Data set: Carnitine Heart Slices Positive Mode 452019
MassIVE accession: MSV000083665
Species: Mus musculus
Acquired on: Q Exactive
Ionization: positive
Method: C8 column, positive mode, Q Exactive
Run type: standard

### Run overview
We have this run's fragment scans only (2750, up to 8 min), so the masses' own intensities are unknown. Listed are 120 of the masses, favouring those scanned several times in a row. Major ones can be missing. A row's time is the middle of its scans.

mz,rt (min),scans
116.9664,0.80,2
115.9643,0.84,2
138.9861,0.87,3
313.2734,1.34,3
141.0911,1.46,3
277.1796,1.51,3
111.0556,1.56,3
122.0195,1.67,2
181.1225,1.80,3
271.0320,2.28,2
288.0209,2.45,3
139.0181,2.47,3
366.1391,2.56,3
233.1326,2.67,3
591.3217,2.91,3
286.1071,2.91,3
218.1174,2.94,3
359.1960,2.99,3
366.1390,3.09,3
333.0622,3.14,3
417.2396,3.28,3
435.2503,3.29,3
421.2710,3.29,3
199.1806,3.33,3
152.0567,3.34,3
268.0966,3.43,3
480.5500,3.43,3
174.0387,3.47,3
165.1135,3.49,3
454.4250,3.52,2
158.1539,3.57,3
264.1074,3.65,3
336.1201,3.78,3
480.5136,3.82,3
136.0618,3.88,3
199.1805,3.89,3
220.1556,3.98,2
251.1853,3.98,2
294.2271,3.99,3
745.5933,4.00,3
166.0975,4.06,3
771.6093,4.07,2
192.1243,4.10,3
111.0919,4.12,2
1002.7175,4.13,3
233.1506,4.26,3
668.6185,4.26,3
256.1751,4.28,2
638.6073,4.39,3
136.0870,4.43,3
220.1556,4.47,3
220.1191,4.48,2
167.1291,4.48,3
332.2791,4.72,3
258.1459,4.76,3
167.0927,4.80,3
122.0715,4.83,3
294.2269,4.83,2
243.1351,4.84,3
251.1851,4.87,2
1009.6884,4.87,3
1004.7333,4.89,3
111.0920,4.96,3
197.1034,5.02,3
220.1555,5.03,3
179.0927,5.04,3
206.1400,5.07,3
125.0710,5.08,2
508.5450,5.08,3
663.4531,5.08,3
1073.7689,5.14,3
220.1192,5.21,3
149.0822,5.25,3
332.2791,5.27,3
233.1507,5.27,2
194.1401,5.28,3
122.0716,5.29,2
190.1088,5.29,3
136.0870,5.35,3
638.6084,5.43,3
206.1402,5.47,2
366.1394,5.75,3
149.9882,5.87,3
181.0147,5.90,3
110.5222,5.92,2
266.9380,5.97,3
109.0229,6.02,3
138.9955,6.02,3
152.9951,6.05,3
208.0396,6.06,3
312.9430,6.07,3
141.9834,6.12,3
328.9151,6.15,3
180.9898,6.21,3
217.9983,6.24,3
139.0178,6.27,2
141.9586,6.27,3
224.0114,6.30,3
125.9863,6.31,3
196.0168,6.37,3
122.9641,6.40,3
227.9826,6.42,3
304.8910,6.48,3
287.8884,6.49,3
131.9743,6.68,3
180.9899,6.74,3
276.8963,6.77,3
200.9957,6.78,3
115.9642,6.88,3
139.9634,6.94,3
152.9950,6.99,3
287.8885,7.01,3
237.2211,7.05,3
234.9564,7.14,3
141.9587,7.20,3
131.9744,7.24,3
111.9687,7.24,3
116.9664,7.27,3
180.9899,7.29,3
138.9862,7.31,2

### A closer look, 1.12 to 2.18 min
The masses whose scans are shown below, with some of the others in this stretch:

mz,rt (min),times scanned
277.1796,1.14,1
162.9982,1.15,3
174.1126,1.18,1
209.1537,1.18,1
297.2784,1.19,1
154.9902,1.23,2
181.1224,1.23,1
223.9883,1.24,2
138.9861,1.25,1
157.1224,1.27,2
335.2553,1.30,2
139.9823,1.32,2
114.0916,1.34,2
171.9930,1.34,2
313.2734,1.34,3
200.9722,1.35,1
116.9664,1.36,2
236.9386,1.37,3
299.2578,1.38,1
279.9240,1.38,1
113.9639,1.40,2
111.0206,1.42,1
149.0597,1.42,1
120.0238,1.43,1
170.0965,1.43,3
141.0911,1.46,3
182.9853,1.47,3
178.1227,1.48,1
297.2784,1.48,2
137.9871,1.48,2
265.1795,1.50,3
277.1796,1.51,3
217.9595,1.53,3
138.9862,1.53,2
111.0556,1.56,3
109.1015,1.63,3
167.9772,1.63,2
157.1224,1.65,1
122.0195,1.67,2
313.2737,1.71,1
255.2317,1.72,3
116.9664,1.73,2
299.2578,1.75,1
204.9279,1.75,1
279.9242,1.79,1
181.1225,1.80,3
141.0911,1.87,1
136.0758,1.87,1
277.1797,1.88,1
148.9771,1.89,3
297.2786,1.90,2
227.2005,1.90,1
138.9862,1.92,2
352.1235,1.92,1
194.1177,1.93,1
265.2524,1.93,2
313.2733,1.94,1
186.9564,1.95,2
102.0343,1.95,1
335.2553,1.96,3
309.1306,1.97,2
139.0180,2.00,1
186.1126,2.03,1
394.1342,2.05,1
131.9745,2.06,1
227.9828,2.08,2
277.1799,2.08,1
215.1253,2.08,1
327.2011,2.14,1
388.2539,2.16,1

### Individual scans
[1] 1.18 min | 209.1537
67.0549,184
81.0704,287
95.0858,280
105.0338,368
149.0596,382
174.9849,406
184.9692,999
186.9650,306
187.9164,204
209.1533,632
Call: Ion formula probably C13H21O2+. The call may need more than this one scan.

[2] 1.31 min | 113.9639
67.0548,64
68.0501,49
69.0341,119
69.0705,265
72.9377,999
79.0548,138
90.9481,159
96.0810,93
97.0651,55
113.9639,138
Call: Reads as iron adduct ion (FeC2H4NO+). Estimated probability 0.97.

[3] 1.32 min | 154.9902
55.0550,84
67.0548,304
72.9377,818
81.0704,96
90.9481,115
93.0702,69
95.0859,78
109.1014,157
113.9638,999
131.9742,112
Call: Reads as iron adduct ion (FeC4H7N2O+). Estimated probability 0.94.

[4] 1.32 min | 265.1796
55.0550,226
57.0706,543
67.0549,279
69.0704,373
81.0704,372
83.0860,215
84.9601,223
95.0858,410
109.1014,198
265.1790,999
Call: Ion formula probably C16H25O3+. Estimated probability 0.90.
Annotated peaks: 55.0550 C4H7+; 57.0706 C4H9+; 67.0549 C5H7+; 69.0704 C5H9+; 81.0704 C6H9+; 83.0860 C6H11+; 95.0858 C7H11+; 109.1014 C8H13+; 265.1790 C16H25O3+ precursor

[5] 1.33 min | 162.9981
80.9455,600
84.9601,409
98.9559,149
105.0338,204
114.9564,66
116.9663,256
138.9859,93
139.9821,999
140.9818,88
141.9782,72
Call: Likely inorganic or metal-containing ion. Estimated probability 0.80.

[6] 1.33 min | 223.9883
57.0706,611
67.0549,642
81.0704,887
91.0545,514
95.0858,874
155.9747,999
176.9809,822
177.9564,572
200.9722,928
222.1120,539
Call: Likely inorganic or metal-containing ion. A better scan would help confirm this. Estimated probability 0.78.

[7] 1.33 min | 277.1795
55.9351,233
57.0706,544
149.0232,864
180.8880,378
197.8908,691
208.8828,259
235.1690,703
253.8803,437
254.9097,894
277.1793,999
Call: Ion formula probably C17H25O3+. Much of the strong signal is not assigned to this ion.

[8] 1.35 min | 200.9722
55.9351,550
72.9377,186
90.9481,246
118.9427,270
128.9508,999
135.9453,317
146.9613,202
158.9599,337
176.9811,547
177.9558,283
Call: Likely inorganic or metal-containing ion. Estimated probability 0.80.

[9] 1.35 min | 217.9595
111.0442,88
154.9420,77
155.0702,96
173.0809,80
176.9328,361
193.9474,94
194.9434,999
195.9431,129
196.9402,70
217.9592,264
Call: Likely inorganic or metal-containing ion. Estimated probability 0.80.

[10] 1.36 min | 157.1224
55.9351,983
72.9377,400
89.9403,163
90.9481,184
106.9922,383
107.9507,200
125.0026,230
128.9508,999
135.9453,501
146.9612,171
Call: Ion formula probably C9H17O2+. Another ion of the same compound would help confirm this. Much of the strong signal is not assigned to this ion.

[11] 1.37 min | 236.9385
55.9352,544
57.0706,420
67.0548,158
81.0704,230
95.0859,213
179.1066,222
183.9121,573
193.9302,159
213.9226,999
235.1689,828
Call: Likely inorganic or metal-containing ion. A better scan would help confirm this. Estimated probability 0.78.

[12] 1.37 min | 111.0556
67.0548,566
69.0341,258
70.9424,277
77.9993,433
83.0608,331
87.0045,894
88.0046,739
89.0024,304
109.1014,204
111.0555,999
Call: Ion formula probably C5H7N2O+. The call may need more than this one scan.

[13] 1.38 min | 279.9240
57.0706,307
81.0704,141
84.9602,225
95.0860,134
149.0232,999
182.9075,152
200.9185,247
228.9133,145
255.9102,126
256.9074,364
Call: No annotation.

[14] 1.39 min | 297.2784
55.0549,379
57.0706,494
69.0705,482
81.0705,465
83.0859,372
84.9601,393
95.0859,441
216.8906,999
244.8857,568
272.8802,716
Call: The ion is C19H37O2+. Much of the strong signal is not assigned to this ion.

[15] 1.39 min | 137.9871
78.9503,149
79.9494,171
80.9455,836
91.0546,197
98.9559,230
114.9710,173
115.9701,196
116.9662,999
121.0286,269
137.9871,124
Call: Likely inorganic or metal-containing ion. A better scan would help confirm this. Estimated probability 0.78.

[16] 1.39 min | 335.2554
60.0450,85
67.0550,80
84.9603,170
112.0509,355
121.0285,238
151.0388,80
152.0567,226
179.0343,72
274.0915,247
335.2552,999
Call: The ion is C19H36NaO3+. Another ion of the same compound would help confirm this.

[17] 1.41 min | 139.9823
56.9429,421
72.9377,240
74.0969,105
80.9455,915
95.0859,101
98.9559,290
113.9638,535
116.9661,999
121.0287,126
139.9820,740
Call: Likely inorganic or metal-containing ion. Estimated probability 0.80.

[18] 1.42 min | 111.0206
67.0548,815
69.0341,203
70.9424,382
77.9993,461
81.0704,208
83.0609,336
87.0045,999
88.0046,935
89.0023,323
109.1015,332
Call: No annotation.

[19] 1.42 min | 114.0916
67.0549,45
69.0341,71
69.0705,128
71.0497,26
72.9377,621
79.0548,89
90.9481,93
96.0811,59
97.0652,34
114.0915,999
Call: Ion formula probably C6H12NO+.

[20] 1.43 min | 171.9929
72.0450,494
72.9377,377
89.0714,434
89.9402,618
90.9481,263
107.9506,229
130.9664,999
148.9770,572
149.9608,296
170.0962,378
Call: Likely inorganic or metal-containing ion. A better scan would help confirm this. Estimated probability 0.78.

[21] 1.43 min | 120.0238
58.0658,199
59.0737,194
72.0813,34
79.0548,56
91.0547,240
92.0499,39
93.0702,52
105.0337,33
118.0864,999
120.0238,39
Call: No confident match or formula.

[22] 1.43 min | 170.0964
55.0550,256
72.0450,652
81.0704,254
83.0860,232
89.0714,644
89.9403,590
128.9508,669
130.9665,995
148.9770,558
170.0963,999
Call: Ion formula probably C12H12N+. Much of the strong signal is not assigned to this ion.

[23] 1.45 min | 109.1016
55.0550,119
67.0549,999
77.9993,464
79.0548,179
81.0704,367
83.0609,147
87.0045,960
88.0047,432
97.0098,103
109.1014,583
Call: Ion formula probably C8H13+. A better scan would help confirm this.

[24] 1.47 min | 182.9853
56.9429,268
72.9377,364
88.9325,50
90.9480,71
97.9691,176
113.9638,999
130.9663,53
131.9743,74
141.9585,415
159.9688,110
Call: Likely inorganic or metal-containing ion. Estimated probability 0.80.

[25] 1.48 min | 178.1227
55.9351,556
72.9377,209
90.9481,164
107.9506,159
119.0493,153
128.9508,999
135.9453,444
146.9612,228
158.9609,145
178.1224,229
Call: Ion formula probably C11H16NO+. A better scan would help confirm this. Much of the strong signal is not assigned to this ion.

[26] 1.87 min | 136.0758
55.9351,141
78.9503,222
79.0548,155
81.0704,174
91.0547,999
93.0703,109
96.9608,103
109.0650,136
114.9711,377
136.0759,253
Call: The ion is C8H10NO+. Estimated probability 0.96.
Annotated peaks: 79.0548 C6H7+ (C2H3NO lost); 81.0704 C6H9+ (C2HNO lost); 91.0547 C7H7+ (CH3NO lost); 93.0703 C7H9+ (HNCO lost); 109.0650 C7H9O+ (HCN lost); 136.0759 C8H10NO+ precursor

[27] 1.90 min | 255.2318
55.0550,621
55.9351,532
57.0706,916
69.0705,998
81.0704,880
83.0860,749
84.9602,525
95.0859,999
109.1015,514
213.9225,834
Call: The ion is C16H31O2+. Estimated probability 1.00.
Annotated peaks: 55.0550 C4H7+; 57.0706 C4H9+; 69.0705 C5H9+; 81.0704 C6H9+; 83.0860 C6H11+; 95.0859 C7H11+; 109.1015 C8H13+

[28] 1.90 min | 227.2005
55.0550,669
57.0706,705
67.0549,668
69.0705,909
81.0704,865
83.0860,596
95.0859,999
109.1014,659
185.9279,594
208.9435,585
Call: C14H27O2+; most likely C14H26O2 as [M+H]+. No structure assigned. Estimated probability 0.94.
Annotated peaks: 55.0550 C4H7+; 57.0706 C4H9+; 67.0549 C5H7+; 69.0705 C5H9+; 81.0704 C6H9+; 83.0860 C6H11+; 95.0859 C7H11+; 109.1014 C8H13+

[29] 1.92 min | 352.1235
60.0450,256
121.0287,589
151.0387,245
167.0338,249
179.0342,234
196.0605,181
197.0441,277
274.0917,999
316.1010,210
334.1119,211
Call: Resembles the [M+H]+ spectrum of Aceneuramic acid (CC(=O)NC(C(O)CC(=O)C(=O)O)C(O)C(O)C(O)CO, m/z 310.1133); the precursor differs by +C2H2O. Ion C13H22NO10+, neutral C13H21NO10. The link is tentative.
Annotated peaks: 60.0450 C2H6NO+; 121.0287 C7H5O2+; 151.0387 C8H7O3+; 167.0338 C8H7O4+; 179.0342 C9H7O4+; 274.0917 C11H16NO7+ (C2H6O3 lost)

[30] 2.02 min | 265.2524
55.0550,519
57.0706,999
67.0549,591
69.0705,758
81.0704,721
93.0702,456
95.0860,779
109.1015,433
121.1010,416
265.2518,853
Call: The ion is C18H33O+. Estimated probability 1.00. Class: Fatty Acyls.
Annotated peaks: 55.0550 C4H7+; 57.0706 C4H9+; 67.0549 C5H7+; 69.0705 C5H9+; 81.0704 C6H9+; 93.0702 C7H9+; 95.0860 C7H11+; 109.1015 C8H13+; 121.1010 C9H13+; 265.2518 C18H33O+ precursor

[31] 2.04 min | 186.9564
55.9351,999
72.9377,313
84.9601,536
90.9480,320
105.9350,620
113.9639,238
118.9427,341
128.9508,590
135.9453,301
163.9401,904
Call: Likely inorganic or metal-containing ion. Estimated probability 0.80.

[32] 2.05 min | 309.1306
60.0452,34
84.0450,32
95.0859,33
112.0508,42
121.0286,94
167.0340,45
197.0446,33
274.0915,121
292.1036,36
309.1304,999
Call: Precursor loses NH3 to 292.1036. Fragments with one fitting formula: 112.0508 C4H6N3O+, 95.0859 C7H11+, 84.0450 C4H6NO+.

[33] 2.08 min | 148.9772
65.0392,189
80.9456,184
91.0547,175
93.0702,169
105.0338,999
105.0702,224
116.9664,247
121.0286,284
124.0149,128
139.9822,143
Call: Not annotated.

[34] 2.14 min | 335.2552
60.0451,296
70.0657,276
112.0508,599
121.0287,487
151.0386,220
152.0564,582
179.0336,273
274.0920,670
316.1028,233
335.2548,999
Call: Fragments with one fitting formula: 112.0508 C4H6N3O+, 70.0657 C4H8N+.

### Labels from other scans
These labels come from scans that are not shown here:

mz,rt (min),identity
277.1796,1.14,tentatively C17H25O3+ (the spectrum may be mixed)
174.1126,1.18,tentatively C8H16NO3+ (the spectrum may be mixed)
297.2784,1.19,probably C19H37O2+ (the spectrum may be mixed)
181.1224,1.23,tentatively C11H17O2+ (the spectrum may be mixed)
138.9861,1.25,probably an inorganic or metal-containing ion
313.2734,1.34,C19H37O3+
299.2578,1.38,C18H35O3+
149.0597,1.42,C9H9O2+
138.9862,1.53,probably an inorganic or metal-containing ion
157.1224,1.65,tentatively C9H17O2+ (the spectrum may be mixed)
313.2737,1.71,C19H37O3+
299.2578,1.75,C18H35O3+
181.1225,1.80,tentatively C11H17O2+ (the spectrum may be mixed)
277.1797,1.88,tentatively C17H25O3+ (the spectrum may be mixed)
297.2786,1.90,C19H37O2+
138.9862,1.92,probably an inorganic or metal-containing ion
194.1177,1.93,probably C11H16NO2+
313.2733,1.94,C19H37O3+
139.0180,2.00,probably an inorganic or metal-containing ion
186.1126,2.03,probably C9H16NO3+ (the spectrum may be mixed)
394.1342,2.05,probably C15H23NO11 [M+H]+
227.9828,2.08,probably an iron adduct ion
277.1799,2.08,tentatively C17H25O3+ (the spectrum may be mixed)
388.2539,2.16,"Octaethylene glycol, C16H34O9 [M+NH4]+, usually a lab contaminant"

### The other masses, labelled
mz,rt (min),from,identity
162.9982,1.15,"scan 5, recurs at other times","probably an inorganic or metal-containing ion (perhaps background, or a peak's tail)"
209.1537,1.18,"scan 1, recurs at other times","tentatively C13H21O2+ (perhaps background, or a peak's tail)"
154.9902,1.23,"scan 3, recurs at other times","probably an iron adduct ion (perhaps background, or a peak's tail)"
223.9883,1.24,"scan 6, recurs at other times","probably an inorganic or metal-containing ion (perhaps background, or a peak's tail)"
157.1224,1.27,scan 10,tentatively C9H17O2+ (the spectrum may be mixed)
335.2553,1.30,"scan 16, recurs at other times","probably C19H36NaO3+ (perhaps background, or a peak's tail)"
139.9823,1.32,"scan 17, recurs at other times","probably an inorganic or metal-containing ion (perhaps background, or a peak's tail)"
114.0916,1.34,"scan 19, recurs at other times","tentatively C6H12NO+ (perhaps background, or a peak's tail)"
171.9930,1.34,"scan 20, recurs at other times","probably an inorganic or metal-containing ion (perhaps background, or a peak's tail)"
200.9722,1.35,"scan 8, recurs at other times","probably an inorganic or metal-containing ion (perhaps background, or a peak's tail)"
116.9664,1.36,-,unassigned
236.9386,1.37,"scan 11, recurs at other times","probably an inorganic or metal-containing ion (perhaps background, or a peak's tail)"
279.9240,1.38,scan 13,unassigned
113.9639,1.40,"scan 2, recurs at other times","probably an iron adduct ion (perhaps background, or a peak's tail)"
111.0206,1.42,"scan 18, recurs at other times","unassigned (perhaps background, or a peak's tail)"
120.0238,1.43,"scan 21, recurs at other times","unassigned (perhaps background, or a peak's tail)"
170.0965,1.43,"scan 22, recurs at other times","tentatively C12H12N+ (the spectrum may be mixed) (perhaps background, or a peak's tail)"
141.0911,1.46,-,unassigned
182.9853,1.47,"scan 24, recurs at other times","probably an inorganic or metal-containing ion (perhaps background, or a peak's tail)"
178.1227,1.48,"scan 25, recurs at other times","tentatively C11H16NO+ (the spectrum may be mixed) (perhaps background, or a peak's tail)"
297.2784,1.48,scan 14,probably C19H37O2+ (the spectrum may be mixed)
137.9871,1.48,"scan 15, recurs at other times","probably an inorganic or metal-containing ion (perhaps background, or a peak's tail)"
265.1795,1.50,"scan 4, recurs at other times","tentatively C16H25O3+ (perhaps background, or a peak's tail)"
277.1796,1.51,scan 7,tentatively C17H25O3+ (the spectrum may be mixed)
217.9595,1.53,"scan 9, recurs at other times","probably an inorganic or metal-containing ion (perhaps background, or a peak's tail)"
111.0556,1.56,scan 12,tentatively C5H7N2O+
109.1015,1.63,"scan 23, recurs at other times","tentatively C8H13+ (perhaps background, or a peak's tail)"
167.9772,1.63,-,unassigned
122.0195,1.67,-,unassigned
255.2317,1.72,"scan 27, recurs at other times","C16H31O2+ (perhaps background, or a peak's tail)"
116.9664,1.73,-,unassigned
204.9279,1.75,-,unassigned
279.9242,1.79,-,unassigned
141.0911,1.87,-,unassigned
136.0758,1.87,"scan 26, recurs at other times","C8H10NO+ (perhaps background, or a peak's tail)"
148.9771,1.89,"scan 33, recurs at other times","unassigned (perhaps background, or a peak's tail)"
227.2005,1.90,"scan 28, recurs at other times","probably C14H26O2 [M+H]+ (perhaps background, or a peak's tail)"
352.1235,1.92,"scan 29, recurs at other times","probably C13H21NO10 [M+H]+ (perhaps background, or a peak's tail)"
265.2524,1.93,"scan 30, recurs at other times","C18H33O+ (perhaps background, or a peak's tail)"
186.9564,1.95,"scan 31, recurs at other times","probably an inorganic or metal-containing ion (perhaps background, or a peak's tail)"
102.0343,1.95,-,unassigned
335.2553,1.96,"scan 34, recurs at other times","unassigned (perhaps background, or a peak's tail)"
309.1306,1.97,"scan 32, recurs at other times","unassigned (perhaps background, or a peak's tail)"
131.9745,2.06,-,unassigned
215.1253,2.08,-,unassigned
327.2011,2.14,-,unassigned